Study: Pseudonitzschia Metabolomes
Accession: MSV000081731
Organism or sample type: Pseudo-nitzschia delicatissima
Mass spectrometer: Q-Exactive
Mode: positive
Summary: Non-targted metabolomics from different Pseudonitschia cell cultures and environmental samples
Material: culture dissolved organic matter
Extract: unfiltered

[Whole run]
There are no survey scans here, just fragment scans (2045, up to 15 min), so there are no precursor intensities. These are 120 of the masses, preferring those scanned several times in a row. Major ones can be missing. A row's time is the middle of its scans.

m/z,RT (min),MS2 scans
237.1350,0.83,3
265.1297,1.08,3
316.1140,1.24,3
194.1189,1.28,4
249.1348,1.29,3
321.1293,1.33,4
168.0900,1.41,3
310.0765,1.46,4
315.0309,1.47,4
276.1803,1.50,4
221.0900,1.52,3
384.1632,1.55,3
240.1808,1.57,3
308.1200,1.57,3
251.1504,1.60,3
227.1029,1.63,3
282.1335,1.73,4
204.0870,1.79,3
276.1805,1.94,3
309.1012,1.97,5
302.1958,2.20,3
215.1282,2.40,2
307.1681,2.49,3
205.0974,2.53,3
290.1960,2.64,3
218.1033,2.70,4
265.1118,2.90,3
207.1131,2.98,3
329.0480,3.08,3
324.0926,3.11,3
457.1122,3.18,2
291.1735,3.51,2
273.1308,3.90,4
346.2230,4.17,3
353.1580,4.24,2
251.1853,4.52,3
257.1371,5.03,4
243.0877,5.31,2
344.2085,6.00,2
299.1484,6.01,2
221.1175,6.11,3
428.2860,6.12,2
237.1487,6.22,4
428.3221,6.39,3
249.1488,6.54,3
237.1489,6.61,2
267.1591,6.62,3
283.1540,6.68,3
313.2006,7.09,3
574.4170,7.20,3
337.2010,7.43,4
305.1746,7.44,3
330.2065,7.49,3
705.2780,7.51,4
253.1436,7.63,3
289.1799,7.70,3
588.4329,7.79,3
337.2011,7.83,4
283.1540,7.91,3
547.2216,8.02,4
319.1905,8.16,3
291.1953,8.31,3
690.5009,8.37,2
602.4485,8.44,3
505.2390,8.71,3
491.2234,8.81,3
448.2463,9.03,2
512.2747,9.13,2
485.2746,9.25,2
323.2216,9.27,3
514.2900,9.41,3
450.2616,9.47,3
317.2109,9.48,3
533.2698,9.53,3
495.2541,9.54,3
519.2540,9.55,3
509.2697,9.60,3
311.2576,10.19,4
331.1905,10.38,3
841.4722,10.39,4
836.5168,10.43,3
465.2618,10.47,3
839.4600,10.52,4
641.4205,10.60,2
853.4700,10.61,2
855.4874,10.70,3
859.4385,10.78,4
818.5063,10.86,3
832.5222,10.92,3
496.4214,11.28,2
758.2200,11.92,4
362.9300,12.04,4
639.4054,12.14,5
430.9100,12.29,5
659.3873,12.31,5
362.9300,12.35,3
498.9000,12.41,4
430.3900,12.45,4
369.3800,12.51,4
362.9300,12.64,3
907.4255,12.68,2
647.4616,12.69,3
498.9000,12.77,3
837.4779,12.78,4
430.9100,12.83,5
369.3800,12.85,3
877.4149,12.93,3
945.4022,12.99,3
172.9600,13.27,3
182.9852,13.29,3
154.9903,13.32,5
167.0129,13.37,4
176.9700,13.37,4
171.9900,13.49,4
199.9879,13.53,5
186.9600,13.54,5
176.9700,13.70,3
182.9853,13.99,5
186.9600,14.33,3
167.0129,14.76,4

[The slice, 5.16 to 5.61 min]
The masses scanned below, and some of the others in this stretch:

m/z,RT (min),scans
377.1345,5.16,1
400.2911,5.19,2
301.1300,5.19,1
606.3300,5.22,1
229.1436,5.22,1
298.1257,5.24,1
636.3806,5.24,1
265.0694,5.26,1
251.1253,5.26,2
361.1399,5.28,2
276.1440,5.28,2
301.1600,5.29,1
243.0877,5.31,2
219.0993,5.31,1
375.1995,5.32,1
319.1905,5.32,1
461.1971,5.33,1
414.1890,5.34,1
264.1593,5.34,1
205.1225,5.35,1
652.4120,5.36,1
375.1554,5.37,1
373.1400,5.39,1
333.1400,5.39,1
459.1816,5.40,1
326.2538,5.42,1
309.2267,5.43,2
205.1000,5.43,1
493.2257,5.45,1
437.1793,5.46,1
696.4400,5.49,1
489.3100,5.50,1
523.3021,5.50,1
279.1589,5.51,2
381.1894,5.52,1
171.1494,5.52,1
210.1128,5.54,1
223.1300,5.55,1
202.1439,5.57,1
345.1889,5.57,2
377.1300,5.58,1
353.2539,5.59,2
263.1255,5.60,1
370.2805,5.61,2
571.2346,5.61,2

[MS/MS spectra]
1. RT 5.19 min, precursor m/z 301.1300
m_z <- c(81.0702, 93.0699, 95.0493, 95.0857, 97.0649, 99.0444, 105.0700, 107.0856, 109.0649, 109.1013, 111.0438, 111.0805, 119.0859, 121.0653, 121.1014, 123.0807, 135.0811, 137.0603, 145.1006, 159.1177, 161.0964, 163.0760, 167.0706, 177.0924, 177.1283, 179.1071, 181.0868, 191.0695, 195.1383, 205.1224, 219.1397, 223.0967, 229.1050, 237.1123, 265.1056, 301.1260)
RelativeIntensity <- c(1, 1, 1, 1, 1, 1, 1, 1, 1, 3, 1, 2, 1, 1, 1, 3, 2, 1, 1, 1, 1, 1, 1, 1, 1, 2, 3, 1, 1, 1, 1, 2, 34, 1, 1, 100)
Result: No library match. No confident formula. Fragments with one fitting formula: 123.0807 C8H11O+, 111.0805 C7H11O+, 109.1013 C8H13+.

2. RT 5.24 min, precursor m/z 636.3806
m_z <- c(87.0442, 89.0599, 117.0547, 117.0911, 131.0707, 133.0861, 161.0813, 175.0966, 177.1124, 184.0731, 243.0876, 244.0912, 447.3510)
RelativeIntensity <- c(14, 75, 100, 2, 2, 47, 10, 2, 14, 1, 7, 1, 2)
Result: [M+NH4]+ of C27H54O15, probably COC(=O)COCCOCCOCCOCCOCCOCCOCCOCCOCCOCCOCCOCCO. (p = 0.73).
Ranked candidates for C27H54O15 [M+NH4]+:
- COC(=O)COCCOCCOCCOCCOCCOCCOCCOCCOCCOCCOCCOCCO (0.73)
- O=C(O)CCOCCOCCOCCOCCOCCOCCOCCOCCOCCOCCOCCOCCO (0.06)
- not listed (0.21)
Annotated peaks:
- m/z 243.0876 C11H15O6+
- m/z 177.1124 C8H17O4+
- m/z 161.0813 C7H13O4+
- m/z 133.0861 C6H13O3+
- m/z 117.0547 C5H9O3+
- m/z 89.0599 C4H9O2+
- m/z 87.0442 C4H7O2+

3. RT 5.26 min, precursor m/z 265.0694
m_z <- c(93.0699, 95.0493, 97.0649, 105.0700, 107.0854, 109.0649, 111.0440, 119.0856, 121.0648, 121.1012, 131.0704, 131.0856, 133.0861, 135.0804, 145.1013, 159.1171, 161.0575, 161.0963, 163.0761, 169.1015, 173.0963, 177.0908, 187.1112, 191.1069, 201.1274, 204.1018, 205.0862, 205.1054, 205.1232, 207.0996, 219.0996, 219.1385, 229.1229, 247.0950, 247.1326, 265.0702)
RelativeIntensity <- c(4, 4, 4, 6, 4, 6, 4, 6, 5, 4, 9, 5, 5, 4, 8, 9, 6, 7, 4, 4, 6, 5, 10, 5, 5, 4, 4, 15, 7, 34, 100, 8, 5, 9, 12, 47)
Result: Ion formula C12H10N4NaO2+; adduct and structure open. This ion alone may not settle the call.

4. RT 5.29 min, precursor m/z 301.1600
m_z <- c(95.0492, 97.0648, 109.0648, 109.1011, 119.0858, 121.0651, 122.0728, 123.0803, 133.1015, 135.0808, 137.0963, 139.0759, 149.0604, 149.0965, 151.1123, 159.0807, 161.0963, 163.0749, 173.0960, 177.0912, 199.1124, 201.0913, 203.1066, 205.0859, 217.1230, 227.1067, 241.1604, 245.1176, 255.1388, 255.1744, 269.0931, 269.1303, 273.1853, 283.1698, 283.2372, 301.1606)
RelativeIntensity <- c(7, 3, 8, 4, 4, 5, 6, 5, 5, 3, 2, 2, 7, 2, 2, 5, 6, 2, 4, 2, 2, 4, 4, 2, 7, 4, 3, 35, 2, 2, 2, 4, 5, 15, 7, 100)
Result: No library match. No confident formula. Fragments with one fitting formula: 151.1123 C10H15O+, 149.0965 C10H13O+, 139.0759 C8H11O2+, 137.0963 C9H13O+, 135.0808 C9H11O+, 133.1015 C10H13+, 123.0803 C8H11O+, 121.0651 C8H9O+, 119.0858 C9H11+, 109.1011 C8H13+, 109.0648 C7H9O+, 97.0648 C6H9O+, 95.0492 C6H7O+.

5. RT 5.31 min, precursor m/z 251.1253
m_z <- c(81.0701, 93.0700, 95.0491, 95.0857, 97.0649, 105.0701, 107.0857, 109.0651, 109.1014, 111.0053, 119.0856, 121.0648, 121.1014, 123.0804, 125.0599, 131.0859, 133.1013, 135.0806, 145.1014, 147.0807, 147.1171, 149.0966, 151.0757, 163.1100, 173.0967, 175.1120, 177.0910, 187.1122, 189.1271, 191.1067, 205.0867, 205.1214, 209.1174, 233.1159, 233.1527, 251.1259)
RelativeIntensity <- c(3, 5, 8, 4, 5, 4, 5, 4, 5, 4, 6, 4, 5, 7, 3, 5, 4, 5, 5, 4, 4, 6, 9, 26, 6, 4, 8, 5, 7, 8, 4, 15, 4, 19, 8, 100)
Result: Ion C12H20NaO4+, likely [M+Na]+ of C12H20O4; structure open. (p = 0.78).
Annotated peaks:
- m/z 251.1259 C12H20NaO4+ precursor
- m/z 233.1159 C12H18NaO3+
- m/z 209.1174 C12H17O3+
- m/z 191.1067 C12H15O2+
- m/z 177.0910 C11H13O2+
- m/z 175.1120 C12H15O+
- m/z 173.0967 C12H13O+
- m/z 163.1100 C9H16NaO+
- m/z 151.0757 C9H11O2+
- m/z 149.0966 C10H13O+
- m/z 147.1171 C11H15+
- m/z 147.0807 C10H11O+
- m/z 145.1014 C11H13+
- m/z 135.0806 C9H11O+
- m/z 133.1013 C10H13+
- m/z 131.0859 C10H11+
- m/z 125.0599 C7H9O2+
- m/z 123.0804 C8H11O+
- m/z 121.1014 C9H13+
- m/z 121.0648 C8H9O+
- m/z 119.0856 C9H11+
- m/z 111.0053 C3H4NaO3+
- m/z 109.1014 C8H13+
- m/z 109.0651 C7H9O+
- m/z 107.0857 C8H11+
- m/z 105.0701 C8H9+
- m/z 97.0649 C6H9O+
- m/z 95.0857 C7H11+
- m/z 95.0491 C6H7O+
- m/z 93.0700 C7H9+
- m/z 81.0701 C6H9+

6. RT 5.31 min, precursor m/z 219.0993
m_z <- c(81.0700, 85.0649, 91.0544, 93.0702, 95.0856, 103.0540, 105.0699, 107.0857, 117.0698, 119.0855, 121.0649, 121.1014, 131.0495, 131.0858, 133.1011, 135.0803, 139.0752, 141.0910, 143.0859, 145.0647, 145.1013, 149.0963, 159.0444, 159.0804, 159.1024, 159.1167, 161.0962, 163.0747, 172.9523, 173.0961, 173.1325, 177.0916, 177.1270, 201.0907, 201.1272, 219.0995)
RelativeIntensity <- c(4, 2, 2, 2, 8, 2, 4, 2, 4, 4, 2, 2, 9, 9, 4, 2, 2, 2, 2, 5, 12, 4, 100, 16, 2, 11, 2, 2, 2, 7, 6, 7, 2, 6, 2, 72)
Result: Ion formula C11H16NaO3+; adduct and structure open. This ion alone may not settle the call.

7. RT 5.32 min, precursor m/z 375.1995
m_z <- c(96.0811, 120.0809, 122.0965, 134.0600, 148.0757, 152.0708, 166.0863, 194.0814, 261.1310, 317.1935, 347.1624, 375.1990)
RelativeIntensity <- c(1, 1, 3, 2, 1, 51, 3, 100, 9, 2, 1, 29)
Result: Ion formula C16H32NaO8+; adduct and structure open. A better scan would help confirm this. Much of the strong signal is not assigned to this ion.

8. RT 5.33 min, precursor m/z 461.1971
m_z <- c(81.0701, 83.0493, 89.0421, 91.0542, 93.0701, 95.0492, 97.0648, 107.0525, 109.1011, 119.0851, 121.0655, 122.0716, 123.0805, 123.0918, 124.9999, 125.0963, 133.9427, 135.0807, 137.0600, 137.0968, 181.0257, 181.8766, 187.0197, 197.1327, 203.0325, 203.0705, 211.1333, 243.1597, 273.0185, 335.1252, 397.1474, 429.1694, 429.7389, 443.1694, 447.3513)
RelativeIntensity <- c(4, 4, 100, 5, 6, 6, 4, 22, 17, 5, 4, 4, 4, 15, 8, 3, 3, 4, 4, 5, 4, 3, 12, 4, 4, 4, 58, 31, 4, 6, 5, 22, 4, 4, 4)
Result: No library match. No confident formula. Fragments with one fitting formula: 123.0918 C7H11N2+, 109.1011 C8H13+, 95.0492 C6H7O+, 93.0701 C7H9+.

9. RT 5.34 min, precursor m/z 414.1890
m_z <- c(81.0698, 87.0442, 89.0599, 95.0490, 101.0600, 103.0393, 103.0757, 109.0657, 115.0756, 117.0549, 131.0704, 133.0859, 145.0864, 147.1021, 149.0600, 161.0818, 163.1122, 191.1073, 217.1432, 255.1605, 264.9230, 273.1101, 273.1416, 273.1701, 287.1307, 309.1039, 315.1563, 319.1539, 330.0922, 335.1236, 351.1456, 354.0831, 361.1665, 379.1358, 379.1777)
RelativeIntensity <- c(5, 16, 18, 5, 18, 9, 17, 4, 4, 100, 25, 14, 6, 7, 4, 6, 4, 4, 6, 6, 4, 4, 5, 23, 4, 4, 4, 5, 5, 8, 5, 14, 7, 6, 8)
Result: Tentative composition C21H29NNaO6+. This ion alone may not settle the call. (p = 0.69).
Annotated peaks:
- m/z 319.1539 C18H23O5+
- m/z 315.1563 C17H24NaO4+
- m/z 273.1701 C14H25O5+
- m/z 273.1101 C14H18NaO4+
- m/z 217.1432 C11H21O4+
- m/z 191.1073 C12H15O2+
- m/z 161.0818 C7H13O4+
- m/z 147.1021 C7H15O3+
- m/z 145.0864 C7H13O3+
- m/z 131.0704 C6H11O3+
- m/z 117.0549 C5H9O3+
- m/z 115.0756 C6H11O2+
- m/z 109.0657 C7H9O+
- m/z 103.0757 C5H11O2+
- m/z 103.0393 C4H7O3+
- m/z 101.0600 C5H9O2+
- m/z 95.0490 C6H7O+
- m/z 87.0442 C4H7O2+
- m/z 81.0698 C6H9+

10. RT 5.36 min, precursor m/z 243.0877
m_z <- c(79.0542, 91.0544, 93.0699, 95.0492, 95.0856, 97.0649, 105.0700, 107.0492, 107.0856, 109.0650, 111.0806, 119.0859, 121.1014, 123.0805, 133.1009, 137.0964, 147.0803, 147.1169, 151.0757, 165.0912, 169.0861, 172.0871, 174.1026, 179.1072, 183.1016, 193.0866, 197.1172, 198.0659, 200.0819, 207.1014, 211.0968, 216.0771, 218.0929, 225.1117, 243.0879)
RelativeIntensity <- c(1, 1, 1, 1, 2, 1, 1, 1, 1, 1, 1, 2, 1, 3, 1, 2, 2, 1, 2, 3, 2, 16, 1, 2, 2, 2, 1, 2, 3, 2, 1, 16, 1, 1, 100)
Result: Likely lumichrome, Cc1cc2nc3[nH]c(=O)[nH]c(=O)c3nc2cc1C or a close isomer (C12H10N4O2, [M+H]+). (p = 0.89).
Annotated peaks:
- m/z 243.0879 C12H11N4O2+ precursor
- m/z 216.0771 C11H10N3O2+
- m/z 200.0819 C11H10N3O+
- m/z 198.0659 C11H8N3O+
- m/z 172.0871 C10H10N3+
- m/z 147.0803 C10H11O+
- m/z 119.0859 C9H11+
- m/z 107.0492 C7H7O+
- m/z 105.0700 C8H9+
- m/z 95.0492 C6H7O+
- m/z 91.0544 C7H7+
- m/z 79.0542 C6H7+

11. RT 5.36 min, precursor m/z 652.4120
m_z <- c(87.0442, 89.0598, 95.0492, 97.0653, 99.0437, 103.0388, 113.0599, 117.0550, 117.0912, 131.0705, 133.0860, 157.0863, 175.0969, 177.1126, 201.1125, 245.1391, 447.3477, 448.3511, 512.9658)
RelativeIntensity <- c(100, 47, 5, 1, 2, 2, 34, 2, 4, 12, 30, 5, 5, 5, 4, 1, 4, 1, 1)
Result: [M+NH4]+ of C28H58O15; best candidate, uncertain: HO-PEG14-OH, OCCOCCOCCOCCOCCOCCOCCOCCOCCOCCOCCOCCOCCOCCO. (p = 0.69). Likely class: Organooxygen compounds.
Ranked candidates for C28H58O15 [M+NH4]+:
- HO-PEG14-OH, OCCOCCOCCOCCOCCOCCOCCOCCOCCOCCOCCOCCOCCOCCO (0.69)
- not listed (0.31)
Annotated peaks:
- m/z 177.1126 C8H17O4+
- m/z 175.0969 C8H15O4+
- m/z 157.0863 C8H13O3+
- m/z 133.0860 C6H13O3+
- m/z 131.0705 C6H11O3+
- m/z 113.0599 C6H9O2+
- m/z 95.0492 C6H7O+
- m/z 89.0598 C4H9O2+
- m/z 87.0442 C4H7O2+

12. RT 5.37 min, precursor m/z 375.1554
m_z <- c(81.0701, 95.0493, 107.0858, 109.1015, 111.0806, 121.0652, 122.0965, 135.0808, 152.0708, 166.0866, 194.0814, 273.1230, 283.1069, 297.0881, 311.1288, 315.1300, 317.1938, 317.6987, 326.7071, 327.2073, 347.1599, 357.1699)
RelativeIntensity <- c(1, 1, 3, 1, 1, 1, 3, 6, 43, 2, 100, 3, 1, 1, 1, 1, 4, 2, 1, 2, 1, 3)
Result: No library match. Candidate ion formulas, none certain: C19H23N2O6+, score 0.68. If right, neutral C19H22N2O6, [M+H]+. Assuming C19H23N2O6+: assigned product ions: 194.0814 C10H12NO3+, 152.0708 C8H10NO2+, 135.0808 C9H11O+.

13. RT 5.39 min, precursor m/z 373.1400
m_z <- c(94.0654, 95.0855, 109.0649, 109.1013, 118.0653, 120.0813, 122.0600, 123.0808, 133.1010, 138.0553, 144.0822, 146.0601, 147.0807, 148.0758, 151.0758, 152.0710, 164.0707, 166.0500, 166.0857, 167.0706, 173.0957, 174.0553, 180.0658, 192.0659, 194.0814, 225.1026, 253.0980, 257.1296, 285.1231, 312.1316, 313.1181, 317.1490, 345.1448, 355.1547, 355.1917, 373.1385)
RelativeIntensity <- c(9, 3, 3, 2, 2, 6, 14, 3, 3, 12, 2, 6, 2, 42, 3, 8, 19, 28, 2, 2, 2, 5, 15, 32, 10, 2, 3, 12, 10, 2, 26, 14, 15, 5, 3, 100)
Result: Tentative composition C19H21N2O6+. (p = 0.56).
Annotated peaks:
- m/z 373.1385 C19H21N2O6+ precursor
- m/z 345.1448 C18H21N2O5+
- m/z 317.1490 C17H21N2O4+
- m/z 313.1181 C17H17N2O4+
- m/z 285.1231 C16H17N2O3+
- m/z 257.1296 C15H17N2O2+
- m/z 253.0980 C15H13N2O2+
- m/z 225.1026 C14H13N2O+
- m/z 194.0814 C10H12NO3+
- m/z 192.0659 C10H10NO3+
- m/z 180.0658 C9H10NO3+
- m/z 174.0553 C10H8NO2+
- m/z 173.0957 C12H13O+
- m/z 167.0706 C9H11O3+
- m/z 166.0857 C9H12NO2+
- m/z 166.0500 C8H8NO3+
- m/z 164.0707 C9H10NO2+
- m/z 152.0710 C8H10NO2+
- m/z 151.0758 C9H11O2+
- m/z 148.0758 C9H10NO+
- m/z 147.0807 C10H11O+
- m/z 146.0601 C9H8NO+
- m/z 138.0553 C7H8NO2+
- m/z 133.1010 C10H13+
- m/z 123.0808 C8H11O+
- m/z 122.0600 C7H8NO+
- m/z 120.0813 C8H10N+
- m/z 118.0653 C8H8N+
- m/z 109.1013 C8H13+
- m/z 109.0649 C7H9O+
- m/z 95.0855 C7H11+
- m/z 94.0654 C6H8N+

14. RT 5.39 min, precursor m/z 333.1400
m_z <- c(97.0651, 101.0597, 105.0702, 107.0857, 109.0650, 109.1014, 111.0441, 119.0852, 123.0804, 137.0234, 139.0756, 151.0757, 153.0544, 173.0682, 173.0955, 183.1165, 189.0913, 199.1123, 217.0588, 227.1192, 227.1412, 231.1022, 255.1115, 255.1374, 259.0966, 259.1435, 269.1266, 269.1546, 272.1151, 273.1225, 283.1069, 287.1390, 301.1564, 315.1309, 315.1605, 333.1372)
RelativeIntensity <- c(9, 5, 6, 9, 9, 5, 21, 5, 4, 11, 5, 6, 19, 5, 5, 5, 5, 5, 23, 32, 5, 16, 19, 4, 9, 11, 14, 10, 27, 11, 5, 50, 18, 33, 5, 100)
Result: Probably not a sample metabolite as such: calcium adduct ion, CaC12H27N3O3S+. (p = 0.50)

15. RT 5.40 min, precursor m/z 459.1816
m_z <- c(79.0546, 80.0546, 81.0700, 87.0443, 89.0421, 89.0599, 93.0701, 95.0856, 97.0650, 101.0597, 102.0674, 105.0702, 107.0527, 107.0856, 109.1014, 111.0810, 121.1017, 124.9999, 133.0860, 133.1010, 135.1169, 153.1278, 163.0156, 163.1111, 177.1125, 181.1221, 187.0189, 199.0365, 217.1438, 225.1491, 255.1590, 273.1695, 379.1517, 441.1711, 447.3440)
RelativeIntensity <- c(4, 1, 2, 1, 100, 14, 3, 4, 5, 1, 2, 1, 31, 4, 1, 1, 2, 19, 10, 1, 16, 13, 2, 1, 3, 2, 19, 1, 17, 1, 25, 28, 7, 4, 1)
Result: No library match. Candidate ion formulas, none certain: C23H32NaO6S+, score 0.39. Fragments with one fitting formula: 153.1278 C10H17O+, 135.1169 C10H15+, 133.0860 C6H13O3+, 89.0599 C4H9O2+.

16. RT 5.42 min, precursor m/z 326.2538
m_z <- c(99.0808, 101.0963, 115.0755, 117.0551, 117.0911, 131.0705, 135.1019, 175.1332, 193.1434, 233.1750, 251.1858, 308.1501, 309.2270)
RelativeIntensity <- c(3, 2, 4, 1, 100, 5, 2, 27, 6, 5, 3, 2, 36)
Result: Tentatively PPG (5), CC(O)COC(C)COC(C)COC(C)COC(C)CO or a related isomer (C15H32O6, [M+NH4]+). (p = 0.57). Likely class: Organooxygen compounds.
Ranked candidates for C15H32O6 [M+NH4]+:
- PPG (5), CC(O)COC(C)COC(C)COC(C)COC(C)CO (0.33)
- OCCCOCCCOCCCOCCCOCCCO (0.22)
- CC(O)COCC(C)OCC(C)OCC(C)OCC(C)O (in silico) (0.06)
- CC(O)COC(C)COCC(C)OCC(C)OCC(C)O (0.04)
- CC(O)COCC(C)OC(C)COCC(C)OC(C)CO (0.03)
- not listed (0.32)
Annotated peaks:
- m/z 309.2270 C15H33O6+
- m/z 233.1750 C12H25O4+
- m/z 193.1434 C9H21O4+
- m/z 175.1332 C9H19O3+
- m/z 131.0705 C6H11O3+
- m/z 117.0911 C6H13O2+

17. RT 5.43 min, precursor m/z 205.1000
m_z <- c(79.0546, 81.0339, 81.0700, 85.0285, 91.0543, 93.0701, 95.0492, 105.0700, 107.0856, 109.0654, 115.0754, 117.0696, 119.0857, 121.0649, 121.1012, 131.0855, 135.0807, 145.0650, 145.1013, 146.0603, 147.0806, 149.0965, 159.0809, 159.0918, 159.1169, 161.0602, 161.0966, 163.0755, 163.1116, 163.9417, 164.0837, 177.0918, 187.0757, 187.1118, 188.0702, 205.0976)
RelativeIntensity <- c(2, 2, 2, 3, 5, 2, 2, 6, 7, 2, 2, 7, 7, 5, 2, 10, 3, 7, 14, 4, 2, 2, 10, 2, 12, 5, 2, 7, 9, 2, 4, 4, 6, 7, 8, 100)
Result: Tentative composition C11H13N2O2+. (p = 0.83).
Annotated peaks:
- m/z 205.0976 C11H13N2O2+ precursor
- m/z 188.0702 C11H10NO2+
- m/z 164.0837 C10H12O2+•
- m/z 163.0755 C10H11O2+
- m/z 161.0602 C10H9O2+
- m/z 159.0918 C10H11N2+
- m/z 149.0965 C10H13O+
- m/z 147.0806 C10H11O+
- m/z 146.0603 C9H8NO+
- m/z 145.0650 C10H9O+
- m/z 135.0807 C9H11O+
- m/z 131.0855 C10H11+
- m/z 121.1012 C9H13+
- m/z 121.0649 C8H9O+
- m/z 119.0857 C9H11+
- m/z 117.0696 C9H9+
- m/z 109.0654 C7H9O+
- m/z 107.0856 C8H11+
- m/z 105.0700 C8H9+
- m/z 95.0492 C6H7O+
- m/z 93.0701 C7H9+
- m/z 91.0543 C7H7+
- m/z 85.0285 C4H5O2+
- m/z 81.0700 C6H9+
- m/z 81.0339 C5H5O+
- m/z 79.0546 C6H7+

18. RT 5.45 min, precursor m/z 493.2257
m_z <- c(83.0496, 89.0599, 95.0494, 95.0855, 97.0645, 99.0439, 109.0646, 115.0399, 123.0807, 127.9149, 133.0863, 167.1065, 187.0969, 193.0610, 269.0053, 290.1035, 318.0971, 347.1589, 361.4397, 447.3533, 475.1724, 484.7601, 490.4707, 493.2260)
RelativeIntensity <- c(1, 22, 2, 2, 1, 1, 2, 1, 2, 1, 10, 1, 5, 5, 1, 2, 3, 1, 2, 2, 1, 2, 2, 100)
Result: Ion C20H38NaO12+, likely [M+Na]+ of C20H38O12; structure open. (p = 0.88). Likely class: Carboxylic acids and derivatives. This ion alone may not settle the call.
Annotated peaks:
- m/z 493.2260 C20H38NaO12+ precursor
- m/z 187.0969 C9H15O4+
- m/z 167.1065 C10H15O2+
- m/z 133.0863 C6H13O3+
- m/z 123.0807 C8H11O+
- m/z 115.0399 C5H7O3+
- m/z 109.0646 C7H9O+
- m/z 99.0439 C5H7O2+
- m/z 97.0645 C6H9O+
- m/z 95.0855 C7H11+
- m/z 95.0494 C6H7O+
- m/z 89.0599 C4H9O2+
- m/z 83.0496 C5H7O+

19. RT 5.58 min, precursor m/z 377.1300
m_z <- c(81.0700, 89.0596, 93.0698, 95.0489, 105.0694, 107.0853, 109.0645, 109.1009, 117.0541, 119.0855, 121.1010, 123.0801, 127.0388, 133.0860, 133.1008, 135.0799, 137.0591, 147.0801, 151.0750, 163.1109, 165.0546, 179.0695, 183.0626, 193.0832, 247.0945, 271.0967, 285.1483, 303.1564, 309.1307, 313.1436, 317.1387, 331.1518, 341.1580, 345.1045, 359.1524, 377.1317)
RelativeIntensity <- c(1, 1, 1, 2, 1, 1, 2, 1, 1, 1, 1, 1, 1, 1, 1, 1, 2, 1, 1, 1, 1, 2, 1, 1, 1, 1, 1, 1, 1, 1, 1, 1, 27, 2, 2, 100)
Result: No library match. No confident formula. Fragments with one fitting formula: 107.0853 C8H11+, 95.0489 C6H7O+, 89.0596 C4H9O2+.

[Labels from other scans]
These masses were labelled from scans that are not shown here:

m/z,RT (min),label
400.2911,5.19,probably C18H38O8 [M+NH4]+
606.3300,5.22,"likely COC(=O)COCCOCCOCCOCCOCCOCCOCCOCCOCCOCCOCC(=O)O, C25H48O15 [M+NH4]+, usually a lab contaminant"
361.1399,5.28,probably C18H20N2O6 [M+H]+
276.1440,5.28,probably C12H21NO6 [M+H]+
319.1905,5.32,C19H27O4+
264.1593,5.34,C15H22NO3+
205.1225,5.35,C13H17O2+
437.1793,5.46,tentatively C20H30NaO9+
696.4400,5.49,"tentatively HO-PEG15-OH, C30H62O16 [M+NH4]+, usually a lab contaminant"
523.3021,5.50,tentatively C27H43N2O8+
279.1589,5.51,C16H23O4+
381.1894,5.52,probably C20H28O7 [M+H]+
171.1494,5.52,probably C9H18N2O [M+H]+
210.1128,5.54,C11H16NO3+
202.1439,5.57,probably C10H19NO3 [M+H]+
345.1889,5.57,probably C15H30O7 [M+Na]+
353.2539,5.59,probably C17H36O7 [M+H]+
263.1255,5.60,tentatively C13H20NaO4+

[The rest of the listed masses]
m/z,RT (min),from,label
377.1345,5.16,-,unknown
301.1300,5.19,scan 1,unknown
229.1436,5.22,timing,probably [M+H]+ of the molecule that gives 251.1253 (C12H20O4)
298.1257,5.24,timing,probably [M+Na]+ of the molecule that gives 276.1440 (C12H21NO6)
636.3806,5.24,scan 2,"likely COC(=O)COCCOCCOCCOCCOCCOCCOCCOCCOCCOCCOCCOCCO, C27H54O15 [M+NH4]+, usually a lab contaminant"
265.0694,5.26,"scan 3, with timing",probably [M+Na]+ of the molecule that gives 243.0877 (likely lumichrome or an isomer)
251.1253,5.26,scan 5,probably C12H20O4 [M+Na]+
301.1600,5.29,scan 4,unknown
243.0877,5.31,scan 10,"likely lumichrome or an isomer, C12H10N4O2 [M+H]+"
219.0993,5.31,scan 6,probably C11H16NaO3+
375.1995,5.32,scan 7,probably C16H32NaO8+ (the spectrum may be mixed)
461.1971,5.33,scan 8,unknown
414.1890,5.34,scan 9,tentatively C21H29NNaO6+
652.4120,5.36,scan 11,"tentatively HO-PEG14-OH, C28H58O15 [M+NH4]+, usually a lab contaminant"
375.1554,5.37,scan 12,unknown
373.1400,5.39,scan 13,tentatively C19H21N2O6+
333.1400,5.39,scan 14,probably a calcium adduct ion
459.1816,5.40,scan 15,unknown
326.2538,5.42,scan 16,"tentatively PPG (5) or an isomer, C15H32O6 [M+NH4]+, usually a lab contaminant"
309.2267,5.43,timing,"probably [M+H]+ of the molecule that gives 326.2538 (tentatively PPG (5) or an isomer), usually a lab contaminant"
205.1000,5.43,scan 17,tentatively C11H13N2O2+
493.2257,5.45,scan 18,probably C20H38O12 [M+Na]+
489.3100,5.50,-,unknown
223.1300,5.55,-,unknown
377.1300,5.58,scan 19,unknown
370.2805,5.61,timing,probably [M+NH4]+ of the molecule that gives 353.2539 (C17H36O7)
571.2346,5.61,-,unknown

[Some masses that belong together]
- At 5.26 min, 2 masses probably come from one molecule, C12H20O4: 251.1253 [M+Na]+ and 229.1436 [M+H]+.
- At 5.28 min, 2 masses probably come from one molecule, C12H21NO6: 276.1440 [M+H]+ and 298.1257 [M+Na]+.
- At 5.31 min, 2 masses probably come from one molecule, likely lumichrome or an isomer (C12H10N4O2): 243.0877 [M+H]+ and 265.0694 [M+Na]+.
- At 5.42 min, 2 masses probably come from one molecule, tentatively PPG (5) or an isomer (C15H32O6), usually a lab contaminant: 326.2538 [M+NH4]+ and 309.2267 [M+H]+.
- At 5.59 min, 2 masses probably come from one molecule, C17H36O7: 353.2539 [M+H]+ and 370.2805 [M+NH4]+.